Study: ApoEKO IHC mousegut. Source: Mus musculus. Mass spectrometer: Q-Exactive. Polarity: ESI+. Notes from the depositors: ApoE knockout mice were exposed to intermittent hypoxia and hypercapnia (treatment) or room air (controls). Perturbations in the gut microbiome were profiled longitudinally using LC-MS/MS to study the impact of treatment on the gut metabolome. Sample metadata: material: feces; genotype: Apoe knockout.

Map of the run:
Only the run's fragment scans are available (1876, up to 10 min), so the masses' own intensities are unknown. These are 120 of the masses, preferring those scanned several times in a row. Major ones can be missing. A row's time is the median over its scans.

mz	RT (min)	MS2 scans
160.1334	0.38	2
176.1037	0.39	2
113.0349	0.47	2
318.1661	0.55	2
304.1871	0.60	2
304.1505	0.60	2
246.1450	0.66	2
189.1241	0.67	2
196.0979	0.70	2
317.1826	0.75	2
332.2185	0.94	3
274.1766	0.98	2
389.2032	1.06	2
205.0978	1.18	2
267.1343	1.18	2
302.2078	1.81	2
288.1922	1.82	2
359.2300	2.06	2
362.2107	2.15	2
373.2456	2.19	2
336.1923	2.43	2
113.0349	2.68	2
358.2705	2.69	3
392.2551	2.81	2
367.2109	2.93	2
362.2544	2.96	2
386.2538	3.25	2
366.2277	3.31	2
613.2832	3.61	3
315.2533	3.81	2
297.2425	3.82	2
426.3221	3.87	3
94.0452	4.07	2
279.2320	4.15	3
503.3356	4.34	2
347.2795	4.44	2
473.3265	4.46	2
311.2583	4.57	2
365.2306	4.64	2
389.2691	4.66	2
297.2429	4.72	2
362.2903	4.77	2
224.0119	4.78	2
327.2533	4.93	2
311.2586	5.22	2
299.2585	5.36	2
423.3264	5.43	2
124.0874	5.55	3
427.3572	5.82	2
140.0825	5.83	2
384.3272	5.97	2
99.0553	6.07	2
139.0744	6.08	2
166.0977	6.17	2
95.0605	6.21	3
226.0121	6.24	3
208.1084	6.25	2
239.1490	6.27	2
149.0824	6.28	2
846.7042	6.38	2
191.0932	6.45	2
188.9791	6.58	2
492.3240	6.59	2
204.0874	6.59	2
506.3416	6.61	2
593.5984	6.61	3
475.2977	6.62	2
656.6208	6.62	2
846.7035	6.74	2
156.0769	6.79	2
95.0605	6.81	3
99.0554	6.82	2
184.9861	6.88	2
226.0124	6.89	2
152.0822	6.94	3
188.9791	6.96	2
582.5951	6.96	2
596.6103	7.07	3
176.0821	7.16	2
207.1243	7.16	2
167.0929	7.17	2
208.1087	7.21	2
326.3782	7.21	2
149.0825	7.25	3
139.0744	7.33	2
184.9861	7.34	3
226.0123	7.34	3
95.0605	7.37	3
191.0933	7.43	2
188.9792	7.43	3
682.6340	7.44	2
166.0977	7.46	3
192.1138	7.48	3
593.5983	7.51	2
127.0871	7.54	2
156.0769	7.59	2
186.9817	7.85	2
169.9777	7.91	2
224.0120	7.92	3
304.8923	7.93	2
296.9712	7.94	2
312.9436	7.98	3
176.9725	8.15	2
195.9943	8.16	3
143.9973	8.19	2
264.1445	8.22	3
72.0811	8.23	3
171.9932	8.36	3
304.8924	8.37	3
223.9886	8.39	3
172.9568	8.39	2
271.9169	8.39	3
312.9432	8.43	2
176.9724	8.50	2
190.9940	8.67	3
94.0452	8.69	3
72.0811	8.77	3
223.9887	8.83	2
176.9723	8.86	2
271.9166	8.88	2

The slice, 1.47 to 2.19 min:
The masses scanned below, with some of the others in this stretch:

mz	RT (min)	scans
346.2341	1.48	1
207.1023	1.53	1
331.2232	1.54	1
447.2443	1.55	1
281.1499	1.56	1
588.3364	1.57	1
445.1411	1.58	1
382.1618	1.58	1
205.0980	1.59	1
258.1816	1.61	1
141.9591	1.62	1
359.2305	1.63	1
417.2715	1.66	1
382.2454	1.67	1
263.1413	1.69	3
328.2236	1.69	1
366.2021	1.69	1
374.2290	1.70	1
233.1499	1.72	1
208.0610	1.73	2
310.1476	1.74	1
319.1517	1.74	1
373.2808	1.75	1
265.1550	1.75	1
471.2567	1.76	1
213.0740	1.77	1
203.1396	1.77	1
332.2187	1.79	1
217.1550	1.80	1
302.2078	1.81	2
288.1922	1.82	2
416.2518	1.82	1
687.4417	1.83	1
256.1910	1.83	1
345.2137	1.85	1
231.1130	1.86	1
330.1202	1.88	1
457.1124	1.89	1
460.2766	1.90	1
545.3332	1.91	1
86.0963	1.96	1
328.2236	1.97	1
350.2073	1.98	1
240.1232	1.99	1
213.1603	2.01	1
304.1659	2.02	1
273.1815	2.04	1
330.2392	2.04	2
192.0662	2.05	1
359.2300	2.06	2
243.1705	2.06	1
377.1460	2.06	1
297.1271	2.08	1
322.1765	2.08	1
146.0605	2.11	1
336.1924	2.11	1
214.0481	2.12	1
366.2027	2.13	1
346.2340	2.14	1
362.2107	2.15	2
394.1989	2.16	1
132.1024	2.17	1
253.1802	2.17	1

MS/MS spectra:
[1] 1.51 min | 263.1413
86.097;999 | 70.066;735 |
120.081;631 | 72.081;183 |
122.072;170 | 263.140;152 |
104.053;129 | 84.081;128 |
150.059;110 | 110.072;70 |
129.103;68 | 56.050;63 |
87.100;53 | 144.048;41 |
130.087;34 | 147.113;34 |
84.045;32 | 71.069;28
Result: Low-mass fragments fit 129.103 C6H13N2O+, 120.081 C8H10N+, 86.097 C5H12N+, 84.081 C5H10N+, 72.081 C4H10N+, 70.066 C4H8N+, 56.050 C3H6N+. Commonly read as 120.081 (phenylalanine immonium), 86.097 (leucine or isoleucine immonium), 70.066 (proline immonium), though other structures fit.

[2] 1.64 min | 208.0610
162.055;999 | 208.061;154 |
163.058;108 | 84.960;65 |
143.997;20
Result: C10H10NO4+; most likely C10H9NO4 as [M+H]+. No structure assigned.
Fragment ions: 208.061 C10H10NO4+ (precursor); 162.055 C9H8NO2+ loss of CH2O2

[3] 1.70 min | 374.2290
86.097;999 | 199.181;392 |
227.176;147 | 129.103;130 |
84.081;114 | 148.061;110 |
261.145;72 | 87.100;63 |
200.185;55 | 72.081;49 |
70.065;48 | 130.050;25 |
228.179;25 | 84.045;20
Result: Tentatively Ile-Ile-Glu, CCC(C)C(N)C(=O)NC(C(=O)NC(CCC(=O)O)C(=O)O)C(C)CC or a related isomer (C17H31N3O6, [M+H]+).
Possible structures for C17H31N3O6 [M+H]+ (probability): Ile-Ile-Glu, CCC(C)C(N)C(=O)NC(C(=O)NC(CCC(=O)O)C(=O)O)C(C)CC (16%); Leu-Leu-Glu, CC(C)CC(N)C(=O)NC(CC(C)C)C(=O)NC(CCC(=O)O)C(=O)O (10%); Ile-Leu-Glu, CCC(C)C(N)C(=O)NC(CC(C)C)C(=O)NC(CCC(=O)O)C(=O)O (7%); Leu-Ile-Glu, CCC(C)C(NC(=O)C(N)CC(C)C)C(=O)NC(CCC(=O)O)C(=O)O (5%); not listed (62%)
Fragment ions: 261.145 C11H21N2O5+; 227.176 C12H23N2O2+; 199.181 C11H23N2O+; 148.061 C5H10NO4+; 129.103 C6H13N2O+; 86.097 C5H12N+; 84.081 C5H10N+; 72.081 C4H10N+; 70.065 C4H8N+

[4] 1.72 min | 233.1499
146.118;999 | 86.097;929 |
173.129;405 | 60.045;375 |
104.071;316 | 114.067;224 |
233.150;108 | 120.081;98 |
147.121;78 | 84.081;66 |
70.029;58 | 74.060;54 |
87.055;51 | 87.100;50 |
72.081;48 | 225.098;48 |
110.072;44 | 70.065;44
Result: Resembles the [M+H]+ spectrum of Ser-Ile (CCC(C)C(NC(=O)C(N)CO)C(=O)O, m/z 219.1339); the precursor differs by +CH2. So [M+H]+ of C10H20N2O4. Reads as one more CH2 (methylated form or homolog). The scaffold is a hypothesis.
Fragment ions: 233.150 C10H21N2O4+ (precursor); 173.129 C8H17N2O2+ loss of C2H4O2; 146.118 C7H16NO2+ loss of C3H5NO2; 87.055 C3H7N2O+; 86.097 C5H12N+; 84.081 C5H10N+; 74.060 C3H8NO+; 72.081 C4H10N+; 70.065 C4H8N+; 60.045 C2H6NO+

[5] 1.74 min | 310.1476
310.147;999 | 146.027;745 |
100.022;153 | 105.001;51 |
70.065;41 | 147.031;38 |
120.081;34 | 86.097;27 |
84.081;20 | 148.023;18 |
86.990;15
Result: Level 4: C16H23NO3S | [M+H]+.
Fragment ions: 310.147 C16H24NO3S+ (precursor); 146.027 C5H8NO2S+; 120.081 C8H10N+; 105.001 C3H5O2S+; 100.022 C4H6NS+; 70.065 C4H8N+

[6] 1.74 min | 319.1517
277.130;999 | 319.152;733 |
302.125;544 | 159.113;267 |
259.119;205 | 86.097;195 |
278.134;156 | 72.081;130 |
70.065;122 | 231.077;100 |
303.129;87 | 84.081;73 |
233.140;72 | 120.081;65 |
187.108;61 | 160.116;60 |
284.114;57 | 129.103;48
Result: Tentative composition C14H19N6O3+.
Fragment ions: 319.152 C14H19N6O3+ (precursor); 302.125 C14H16N5O3+ loss of NH3; 284.114 C14H14N5O2+ loss of H2O + NH3; 277.130 C13H17N4O3+ loss of CH2N2; 259.119 C13H15N4O2+ loss of CH4N2O; 233.140 C12H17N4O+ loss of C2H2N2O2; 231.077 C12H11N2O3+ loss of C2H8N4; 187.108 C8H15N2O3+; 159.113 C7H15N2O2+; 129.103 C6H13N2O+; 120.081 C8H10N+; 86.097 C5H12N+; 84.081 C5H10N+; 72.081 C4H10N+; 70.065 C4H8N+

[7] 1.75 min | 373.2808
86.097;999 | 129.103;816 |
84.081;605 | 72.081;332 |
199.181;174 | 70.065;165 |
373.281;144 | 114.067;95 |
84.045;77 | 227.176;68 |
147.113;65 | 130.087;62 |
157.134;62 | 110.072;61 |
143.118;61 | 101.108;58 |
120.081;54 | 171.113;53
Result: Tentatively Lys-Ile-Leu, CCC(C)C(NC(=O)C(N)CCCCN)C(=O)NC(CC(C)C)C(=O)O or a related isomer (C18H36N4O4, [M+H]+). Likely class: Polypeptides.
Fragment ions: 373.281 C18H37N4O4+ (precursor); 227.176 C12H23N2O2+; 199.181 C11H23N2O+; 171.113 C8H15N2O2+; 157.134 C8H17N2O+; 147.113 C6H15N2O2+; 143.118 C7H15N2O+; 130.087 C6H12NO2+; 129.103 C6H13N2O+; 120.081 C8H10N+; 114.067 C4H8N3O+; 110.072 C5H8N3+; 101.108 C5H13N2+; 86.097 C5H12N+; 84.081 C5H10N+; 84.045 C4H6NO+; 72.081 C4H10N+; 70.065 C4H8N+

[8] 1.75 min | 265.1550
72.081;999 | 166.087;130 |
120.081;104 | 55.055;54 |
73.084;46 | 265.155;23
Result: Neutral formula C14H20N2O3 ([M+H]+); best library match Valylphenylalanine, SMILES CC(C)C(N)C(=O)NC(Cc1ccccc1)C(=O)O.
Fragment ions: 265.155 C14H21N2O3+ (precursor); 166.087 C9H12NO2+ loss of C5H9NO; 120.081 C8H10N+ phenylalanine immonium; 72.081 C4H10N+ valine immonium; 55.055 C4H7+

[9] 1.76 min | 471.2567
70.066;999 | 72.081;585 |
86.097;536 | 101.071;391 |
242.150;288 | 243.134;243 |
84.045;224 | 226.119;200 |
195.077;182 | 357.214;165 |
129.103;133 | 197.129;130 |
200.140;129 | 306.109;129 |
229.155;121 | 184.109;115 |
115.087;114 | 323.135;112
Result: C20H35N6O7+; most likely C20H34N6O7 as [M+H]+. No structure assigned.
Possible structures for C20H34N6O7 [M+H]+ (probability): CC(C)CC(NC(=O)C(CCC(N)=O)NC(=O)C1CCCN1C(=O)C(N)CC(N)=O)C(=O)O (in silico) (9%); CCC(C)C(NC(=O)C(CCC(N)=O)NC(=O)C1CCCN1C(=O)C(N)CC(N)=O)C(=O)O (in silico) (4%); not listed (87%)
Fragment ions: 357.214 C16H29N4O5+; 323.135 C14H19N4O5+; 243.134 C11H19N2O4+; 242.150 C11H20N3O3+; 229.155 C11H21N2O3+; 226.119 C10H16N3O3+; 200.140 C9H18N3O2+; 197.129 C10H17N2O2+; 195.077 C9H11N2O3+; 184.109 C8H14N3O2+; 129.103 C6H13N2O+; 115.087 C5H11N2O+; 101.071 C4H9N2O+; 86.097 C5H12N+; 84.045 C4H6NO+; 72.081 C4H10N+; 70.066 C4H8N+

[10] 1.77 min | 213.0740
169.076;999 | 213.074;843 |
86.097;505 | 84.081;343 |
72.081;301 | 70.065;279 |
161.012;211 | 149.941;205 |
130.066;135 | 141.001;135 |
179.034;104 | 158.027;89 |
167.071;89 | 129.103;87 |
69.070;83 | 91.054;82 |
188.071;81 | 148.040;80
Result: Low-mass fragments fit 91.054 C7H7+, 70.065 C4H8N+, 69.070 C5H9+. Commonly read as 70.065 (proline immonium), though other structures fit.

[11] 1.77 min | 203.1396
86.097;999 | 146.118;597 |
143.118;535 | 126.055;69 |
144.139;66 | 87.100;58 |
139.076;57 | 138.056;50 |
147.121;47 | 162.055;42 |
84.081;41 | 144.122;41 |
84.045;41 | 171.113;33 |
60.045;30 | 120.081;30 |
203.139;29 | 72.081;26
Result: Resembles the [M+H]+ spectrum of Gly-Ile (CCC(C)C(NC(=O)CN)C(=O)O, m/z 189.1234); the precursor differs by +CH2. Ion C9H19N2O3+, neutral C9H18N2O3. Suggests one more CH2 (methylated form or homolog). Treat the relationship as a lead only.
Fragment ions: 203.139 C9H19N2O3+ (precursor); 171.113 C8H15N2O2+ loss of CH4O; 146.118 C7H16NO2+ loss of C2H3NO; 143.118 C7H15N2O+ loss of C2H4O2; 126.055 C6H8NO2+; 120.081 C8H10N+; 86.097 C5H12N+; 84.081 C5H10N+; 84.045 C4H6NO+; 72.081 C4H10N+; 60.045 C2H6NO+

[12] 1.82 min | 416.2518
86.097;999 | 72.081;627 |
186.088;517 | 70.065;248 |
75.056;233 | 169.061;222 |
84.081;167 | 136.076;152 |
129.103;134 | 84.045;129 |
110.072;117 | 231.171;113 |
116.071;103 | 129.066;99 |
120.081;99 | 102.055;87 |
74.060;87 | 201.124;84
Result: C18H34N5O6+; most likely C18H33N5O6 as [M+H]+. No structure assigned.
Fragment ions: 231.171 C11H23N2O3+; 201.124 C9H17N2O3+; 186.088 C7H12N3O3+; 169.061 C7H9N2O3+; 136.076 C8H10NO+; 129.103 C6H13N2O+; 129.066 C5H9N2O2+; 120.081 C8H10N+; 116.071 C5H10NO2+; 110.072 C5H8N3+; 102.055 C4H8NO2+; 86.097 C5H12N+; 84.081 C5H10N+; 84.045 C4H6NO+; 75.056 C2H7N2O+; 74.060 C3H8NO+; 72.081 C4H10N+; 70.065 C4H8N+

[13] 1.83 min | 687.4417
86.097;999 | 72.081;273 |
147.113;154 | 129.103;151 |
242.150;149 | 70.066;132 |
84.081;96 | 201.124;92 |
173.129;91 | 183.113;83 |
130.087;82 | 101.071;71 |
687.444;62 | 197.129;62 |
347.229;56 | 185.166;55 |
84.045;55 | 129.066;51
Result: The ion is C31H59N8O9+. Likely class: Carboxylic acids and derivatives.
Fragment ions: 687.444 C31H59N8O9+ (precursor); 347.229 C15H31N4O5+; 242.150 C11H20N3O3+; 201.124 C9H17N2O3+; 197.129 C10H17N2O2+; 185.166 C10H21N2O+; 183.113 C9H15N2O2+; 173.129 C8H17N2O2+; 147.113 C6H15N2O2+; 130.087 C6H12NO2+; 129.103 C6H13N2O+; 129.066 C5H9N2O2+; 101.071 C4H9N2O+; 86.097 C5H12N+; 84.081 C5H10N+; 84.045 C4H6NO+; 72.081 C4H10N+; 70.066 C4H8N+

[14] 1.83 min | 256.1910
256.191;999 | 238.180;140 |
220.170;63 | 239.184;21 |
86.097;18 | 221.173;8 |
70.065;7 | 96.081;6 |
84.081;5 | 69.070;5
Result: C14H26NO3+; most likely C14H25NO3 as [M+H]+. No structure assigned.
Fragment ions: 256.191 C14H26NO3+ (precursor); 238.180 C14H24NO2+ loss of H2O; 220.170 C14H22NO+ loss of 2 H2O; 96.081 C6H10N+; 86.097 C5H12N+; 70.065 C4H8N+

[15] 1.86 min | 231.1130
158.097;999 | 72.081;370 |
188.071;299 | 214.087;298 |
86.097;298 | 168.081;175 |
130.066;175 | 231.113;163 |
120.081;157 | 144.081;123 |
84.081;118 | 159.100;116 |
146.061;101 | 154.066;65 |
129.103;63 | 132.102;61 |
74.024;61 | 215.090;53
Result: Level 3: C13H14N2O2 | [M+H]+ | Tetrahydroharman-3-carboxylic acid or isomer | CC1NC(C(=O)O)Cc2c1[nH]c1ccccc21.
Fragment ions: 231.113 C13H15N2O2+ (precursor); 214.087 C13H12NO2+ loss of NH3; 188.071 C11H10NO2+ loss of C2H5N; 168.081 C12H10N+ loss of CH5NO2; 158.097 C11H12N+ loss of C2H3NO2; 154.066 C11H8N+ loss of C2H7NO2; 146.061 C9H8NO+ loss of C4H7NO; 144.081 C10H10N+ loss of C3H5NO2; 130.066 C9H8N+; 74.024 C2H4NO2+

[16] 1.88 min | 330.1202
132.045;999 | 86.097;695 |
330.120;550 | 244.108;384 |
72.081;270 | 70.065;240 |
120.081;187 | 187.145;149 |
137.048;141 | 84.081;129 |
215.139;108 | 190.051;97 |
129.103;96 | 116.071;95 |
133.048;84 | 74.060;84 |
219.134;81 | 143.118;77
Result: Tentative formulas, best first: C15H16N5O4+ 0.65. If right, neutral C15H15N5O4, [M+H]+. Under C15H16N5O4+: peaks explained: 244.108 C13H14N3O2+, 190.051 C10H8NO3+, 132.045 C8H6NO+, 120.081 C8H10N+, 116.071 C5H10NO2+, 84.081 C5H10N+, 74.060 C3H8NO+, 72.081 C4H10N+, 70.065 C4H8N+.

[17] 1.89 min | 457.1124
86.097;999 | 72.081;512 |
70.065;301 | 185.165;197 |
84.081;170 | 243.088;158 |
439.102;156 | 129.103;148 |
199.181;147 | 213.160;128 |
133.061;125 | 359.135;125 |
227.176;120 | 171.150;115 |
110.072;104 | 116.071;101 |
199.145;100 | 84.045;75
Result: [M+H]+ of C17H21N4O9P; best candidate, uncertain: flavin mononucleotide, Cc1cc2nc3c(O)nc(=O)nc-3n(CC(O)C(O)C(O)COP(=O)(O)O)c2cc1C. Likely class: Pteridines and derivatives.
Possible structures for C17H21N4O9P [M+H]+ (probability): flavin mononucleotide, Cc1cc2nc3c(O)nc(=O)nc-3n(CC(O)C(O)C(O)COP(=O)(O)O)c2cc1C (55%); Cc1cc2nc3c(=O)[nH]c(=O)nc-3n(CC(O)C(OP(=O)(O)O)C(O)CO)c2cc1C (11%); Cc1cc2nc3c(=O)[nH]c(=O)nc-3n(CC(O)C(O)C(CO)OP(=O)(O)O)c2cc1C (7%); Cc1ccc2c(nc3c(=O)[nH]c(=O)nc-3n2CC(O)C(O)C(O)COP(=O)(O)O)c1C (6%); Cc1cc2nc3c(=O)n(P(=O)(O)O)c(=O)nc-3n(CC(O)C(O)C(O)CO)c2cc1C (5%); not listed (16%)
Fragment ions: 439.102 C17H20N4O8P+ loss of H2O; 359.135 C17H19N4O5+ loss of H3PO4; 133.061 C4H9N2O3+; 129.103 C6H13N2O+; 116.071 C5H10NO2+; 110.072 C5H8N3+; 86.097 C5H12N+; 84.081 C5H10N+; 84.045 C4H6NO+; 72.081 C4H10N+; 70.065 C4H8N+

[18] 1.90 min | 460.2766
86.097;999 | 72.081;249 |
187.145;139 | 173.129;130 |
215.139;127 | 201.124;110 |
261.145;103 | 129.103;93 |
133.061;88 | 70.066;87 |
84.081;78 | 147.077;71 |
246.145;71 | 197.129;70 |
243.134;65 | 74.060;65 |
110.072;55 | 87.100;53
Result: C20H38N5O7+; most likely C20H37N5O7 as [M+H]+. No structure assigned.
Fragment ions: 261.145 C11H21N2O5+; 246.145 C10H20N3O4+; 243.134 C11H19N2O4+; 215.139 C10H19N2O3+; 201.124 C9H17N2O3+; 197.129 C10H17N2O2+; 187.145 C9H19N2O2+; 173.129 C8H17N2O2+; 147.077 C5H11N2O3+; 133.061 C4H9N2O3+; 129.103 C6H13N2O+; 110.072 C5H8N3+; 86.097 C5H12N+; 84.081 C5H10N+; 74.060 C3H8NO+; 72.081 C4H10N+; 70.066 C4H8N+

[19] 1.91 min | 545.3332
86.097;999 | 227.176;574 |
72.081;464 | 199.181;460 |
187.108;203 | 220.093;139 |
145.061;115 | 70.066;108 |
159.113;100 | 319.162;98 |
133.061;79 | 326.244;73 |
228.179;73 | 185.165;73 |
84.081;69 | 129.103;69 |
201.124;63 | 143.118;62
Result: Low-mass fragments fit 159.113 C7H15N2O2+, 145.061 C5H9N2O3+, 143.118 C7H15N2O+, 129.103 C6H13N2O+, 86.097 C5H12N+, 84.081 C5H10N+, 72.081 C4H10N+, 70.066 C4H8N+. Commonly read as 86.097 (leucine or isoleucine immonium), though other structures fit.

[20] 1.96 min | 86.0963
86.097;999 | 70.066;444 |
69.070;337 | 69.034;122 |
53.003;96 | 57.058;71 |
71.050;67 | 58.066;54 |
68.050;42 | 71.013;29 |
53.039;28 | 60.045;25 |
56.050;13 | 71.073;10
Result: The ion is C5H12N+. Possibly formed in the source.
Fragment ions: 86.097 C5H12N+ (precursor); 70.066 C4H8N+ loss of CH4; 69.070 C5H9+ loss of NH3; 58.066 C3H8N+ loss of C2H4

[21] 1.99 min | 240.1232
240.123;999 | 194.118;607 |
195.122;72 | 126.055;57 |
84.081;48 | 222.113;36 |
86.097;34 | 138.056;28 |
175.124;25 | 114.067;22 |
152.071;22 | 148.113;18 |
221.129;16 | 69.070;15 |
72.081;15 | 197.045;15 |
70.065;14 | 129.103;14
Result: C12H18NO4+; most likely C12H17NO4 as [M+H]+. No structure assigned. Likely class: Carboxylic acids and derivatives.
Fragment ions: 240.123 C12H18NO4+ (precursor); 222.113 C12H16NO3+ loss of H2O; 194.118 C11H16NO2+ loss of CH2O2; 138.056 C7H8NO2+; 126.055 C6H8NO2+; 86.097 C5H12N+; 84.081 C5H10N+

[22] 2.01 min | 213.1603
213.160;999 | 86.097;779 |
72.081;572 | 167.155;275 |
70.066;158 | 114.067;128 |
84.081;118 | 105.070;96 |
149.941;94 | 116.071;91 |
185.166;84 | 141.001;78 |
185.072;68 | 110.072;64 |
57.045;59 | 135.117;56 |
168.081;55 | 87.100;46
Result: C11H21N2O2+; most likely C11H20N2O2 as [M+H]+. No structure assigned.
Fragment ions: 213.160 C11H21N2O2+ (precursor); 185.166 C10H21N2O+ loss of CO; 167.155 C10H19N2+ loss of CH2O2; 135.117 C10H15+ loss of CH6N2O2; 116.071 C5H10NO2+ loss of C6H11N; 105.070 C8H9+; 86.097 C5H12N+; 84.081 C5H10N+; 72.081 C4H10N+; 70.066 C4H8N+; 57.045 C2H5N2+

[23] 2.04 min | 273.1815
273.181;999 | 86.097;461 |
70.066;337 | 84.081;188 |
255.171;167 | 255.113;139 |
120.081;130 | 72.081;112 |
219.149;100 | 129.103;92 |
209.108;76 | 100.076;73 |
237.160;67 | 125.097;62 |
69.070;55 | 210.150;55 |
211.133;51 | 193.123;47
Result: Tentative composition C13H25N2O4+.
Fragment ions: 273.181 C13H25N2O4+ (precursor); 255.171 C13H23N2O3+ loss of H2O; 237.160 C13H21N2O2+ loss of 2 H2O; 219.149 C13H19N2O+ loss of 3 H2O; 211.133 C12H19O3+ loss of CH6N2O; 210.150 C12H20NO2+ loss of CH5NO2; 193.123 C12H17O2+; 129.103 C6H13N2O+; 125.097 C8H13O+; 120.081 C8H10N+; 100.076 C5H10NO+; 86.097 C5H12N+; 84.081 C5H10N+; 72.081 C4H10N+; 70.066 C4H8N+; 69.070 C5H9+

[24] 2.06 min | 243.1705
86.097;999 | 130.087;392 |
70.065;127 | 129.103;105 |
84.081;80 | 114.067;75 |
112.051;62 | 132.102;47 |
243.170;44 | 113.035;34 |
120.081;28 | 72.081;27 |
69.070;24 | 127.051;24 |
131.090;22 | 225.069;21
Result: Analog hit: H-Leu-Ile-OH | CCC(C)C(NC(=O)C(N)CC(C)C)C(=O)O | [M+H]+ | delta -2.0157 | -H2. That gives C12H22N2O3 ([M+H]+). The scaffold is a hypothesis.
Fragment ions: 243.170 C12H23N2O3+ (precursor); 132.102 C6H14NO2+; 130.087 C6H12NO2+; 129.103 C6H13N2O+; 120.081 C8H10N+; 86.097 C5H12N+; 84.081 C5H10N+; 72.081 C4H10N+; 70.065 C4H8N+; 69.070 C5H9+

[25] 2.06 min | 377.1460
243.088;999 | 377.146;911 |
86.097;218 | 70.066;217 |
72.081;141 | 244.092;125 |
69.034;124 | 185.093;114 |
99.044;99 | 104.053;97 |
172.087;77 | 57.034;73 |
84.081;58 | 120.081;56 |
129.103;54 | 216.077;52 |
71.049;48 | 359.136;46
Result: Formula C17H20N4O6, ion [M+H]+. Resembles Riboflavin (Cc1cc2nc3c(O)nc(=O)nc-3n(CC(O)C(O)C(O)CO)c2cc1C) but not peak for peak; possibly an isomer.
Fragment ions: 377.146 C17H21N4O6+ (precursor); 359.136 C17H19N4O5+ loss of H2O; 216.077 C11H10N3O2+; 172.087 C10H10N3+; 99.044 C5H7O2+; 71.049 C4H7O+; 69.034 C4H5O+; 57.034 C3H5O+

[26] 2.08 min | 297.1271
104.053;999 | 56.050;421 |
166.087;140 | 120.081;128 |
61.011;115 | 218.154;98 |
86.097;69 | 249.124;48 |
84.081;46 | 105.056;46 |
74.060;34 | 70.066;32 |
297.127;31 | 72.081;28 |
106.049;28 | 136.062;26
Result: [M+H]+ of H-Met-Phe-OH (C14H20N2O3S); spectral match. CSCCC(N)C(=O)NC(Cc1ccccc1)C(=O)O. Class: Organic acids and derivatives / Carboxylic acids and derivatives.
Fragment ions: 297.127 C14H21N2O3S+ (precursor); 249.124 C13H17N2O3+ loss of CH4S; 166.087 C9H12NO2+; 120.081 C8H10N+ phenylalanine immonium; 104.053 C4H10NS+; 86.097 C5H12N+; 84.081 C5H10N+; 74.060 C3H8NO+; 72.081 C4H10N+; 70.066 C4H8N+; 61.011 C2H5S+; 56.050 C3H6N+

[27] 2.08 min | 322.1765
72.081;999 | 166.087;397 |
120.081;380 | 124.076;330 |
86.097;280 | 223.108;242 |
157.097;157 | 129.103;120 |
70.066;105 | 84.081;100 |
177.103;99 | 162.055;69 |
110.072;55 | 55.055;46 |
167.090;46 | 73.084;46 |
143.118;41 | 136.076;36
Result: C16H24N3O4+; most likely C16H23N3O4 as [M+H]+. No structure assigned.
Possible structures for C16H23N3O4 [M+H]+ (probability): Val-Gly-Phe, CC(C)C(N)C(=O)NCC(=O)NC(Cc1ccccc1)C(=O)O (48%); not listed (52%)
Fragment ions: 223.108 C11H15N2O3+ loss of C5H9NO; 177.103 C10H13N2O+; 166.087 C9H12NO2+; 162.055 C9H8NO2+; 157.097 C7H13N2O2+; 143.118 C7H15N2O+; 129.103 C6H13N2O+; 124.076 C7H10NO+; 120.081 C8H10N+; 110.072 C5H8N3+; 86.097 C5H12N+; 84.081 C5H10N+; 72.081 C4H10N+; 70.066 C4H8N+; 55.055 C4H7+

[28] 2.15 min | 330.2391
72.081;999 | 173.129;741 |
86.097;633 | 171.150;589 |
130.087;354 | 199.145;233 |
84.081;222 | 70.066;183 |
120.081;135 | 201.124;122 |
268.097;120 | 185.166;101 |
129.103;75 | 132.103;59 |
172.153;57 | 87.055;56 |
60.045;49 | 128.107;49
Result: C16H32N3O4+; most likely C16H31N3O4 as [M+H]+. No structure assigned.
Fragment ions: 201.124 C9H17N2O3+; 199.145 C10H19N2O2+; 185.166 C10H21N2O+; 173.129 C8H17N2O2+; 171.150 C9H19N2O+; 132.103 C6H14NO2+; 130.087 C6H12NO2+; 129.103 C6H13N2O+; 128.107 C7H14NO+; 120.081 C8H10N+; 87.055 C3H7N2O+; 86.097 C5H12N+; 84.081 C5H10N+; 72.081 C4H10N+; 70.066 C4H8N+; 60.045 C2H6NO+

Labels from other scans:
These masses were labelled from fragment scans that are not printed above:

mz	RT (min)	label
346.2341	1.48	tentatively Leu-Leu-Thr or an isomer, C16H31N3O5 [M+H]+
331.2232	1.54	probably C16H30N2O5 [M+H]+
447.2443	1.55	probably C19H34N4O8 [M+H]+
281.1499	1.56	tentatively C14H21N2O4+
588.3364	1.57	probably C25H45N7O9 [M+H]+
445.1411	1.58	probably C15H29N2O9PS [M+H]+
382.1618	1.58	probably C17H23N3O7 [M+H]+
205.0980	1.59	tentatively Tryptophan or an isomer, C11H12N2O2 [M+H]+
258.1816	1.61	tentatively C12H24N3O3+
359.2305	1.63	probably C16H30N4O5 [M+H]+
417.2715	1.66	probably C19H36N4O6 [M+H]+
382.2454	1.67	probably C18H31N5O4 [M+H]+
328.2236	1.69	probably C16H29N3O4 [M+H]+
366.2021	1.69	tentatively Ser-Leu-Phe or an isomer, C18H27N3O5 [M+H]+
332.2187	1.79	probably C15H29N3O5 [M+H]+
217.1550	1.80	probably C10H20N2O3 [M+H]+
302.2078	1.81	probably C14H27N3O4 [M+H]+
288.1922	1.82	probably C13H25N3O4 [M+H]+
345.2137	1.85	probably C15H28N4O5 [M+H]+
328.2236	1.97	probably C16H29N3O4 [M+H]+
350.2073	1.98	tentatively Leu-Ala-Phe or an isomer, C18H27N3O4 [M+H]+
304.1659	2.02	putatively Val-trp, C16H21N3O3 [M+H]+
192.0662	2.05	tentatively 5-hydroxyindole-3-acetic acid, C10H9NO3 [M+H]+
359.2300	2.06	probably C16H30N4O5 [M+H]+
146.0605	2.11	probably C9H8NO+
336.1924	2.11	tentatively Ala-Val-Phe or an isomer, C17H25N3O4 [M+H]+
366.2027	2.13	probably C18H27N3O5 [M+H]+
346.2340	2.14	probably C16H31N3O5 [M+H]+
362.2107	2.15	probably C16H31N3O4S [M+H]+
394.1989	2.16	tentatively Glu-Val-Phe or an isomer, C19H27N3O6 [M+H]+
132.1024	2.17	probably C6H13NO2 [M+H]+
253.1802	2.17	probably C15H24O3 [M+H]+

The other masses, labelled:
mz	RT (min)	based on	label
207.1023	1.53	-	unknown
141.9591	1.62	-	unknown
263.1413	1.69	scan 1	unknown
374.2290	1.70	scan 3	tentatively Ile-Ile-Glu or an isomer, C17H31N3O6 [M+H]+
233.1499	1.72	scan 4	probably C10H20N2O4 [M+H]+
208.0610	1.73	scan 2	probably C10H9NO4 [M+H]+
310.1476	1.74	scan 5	probably C16H23NO3S [M+H]+
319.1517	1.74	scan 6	tentatively C14H19N6O3+
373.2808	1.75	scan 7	tentatively Lys-Ile-Leu or an isomer, C18H36N4O4 [M+H]+
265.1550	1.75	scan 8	putatively Valylphenylalanine, C14H20N2O3 [M+H]+
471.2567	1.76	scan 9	probably C20H34N6O7 [M+H]+
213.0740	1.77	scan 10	unknown
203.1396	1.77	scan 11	probably C9H18N2O3 [M+H]+
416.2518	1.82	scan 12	probably C18H33N5O6 [M+H]+
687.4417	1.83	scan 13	C31H59N8O9+
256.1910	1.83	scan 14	probably C14H25NO3 [M+H]+
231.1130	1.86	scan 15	tentatively Tetrahydroharman-3-carboxylic acid or an isomer, C13H14N2O2 [M+H]+
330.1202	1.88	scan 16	unknown
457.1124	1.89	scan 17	tentatively flavin mononucleotide, C17H21N4O9P [M+H]+
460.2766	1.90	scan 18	probably C20H37N5O7 [M+H]+
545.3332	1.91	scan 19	unknown
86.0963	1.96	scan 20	C5H12N+
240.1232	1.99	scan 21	probably C12H17NO4 [M+H]+
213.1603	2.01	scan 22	probably C11H20N2O2 [M+H]+
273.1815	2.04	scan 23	tentatively C13H25N2O4+
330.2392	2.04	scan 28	probably C16H31N3O4 [M+H]+
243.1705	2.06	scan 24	probably C12H22N2O3 [M+H]+
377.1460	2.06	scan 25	tentatively Riboflavin or an isomer, C17H20N4O6 [M+H]+
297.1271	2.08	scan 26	putatively H-Met-Phe-OH, C14H20N2O3S [M+H]+
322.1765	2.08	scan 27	probably C16H23N3O4 [M+H]+
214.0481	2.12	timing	probably [M+Na]+ of the molecule that gives 192.0662 (tentatively 5-hydroxyindole-3-acetic acid)

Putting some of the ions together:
- At 2.05 min, 2 masses probably come from one molecule, tentatively 5-hydroxyindole-3-acetic acid (C10H9NO3): 192.0662 [M+H]+ and 214.0481 [M+Na]+.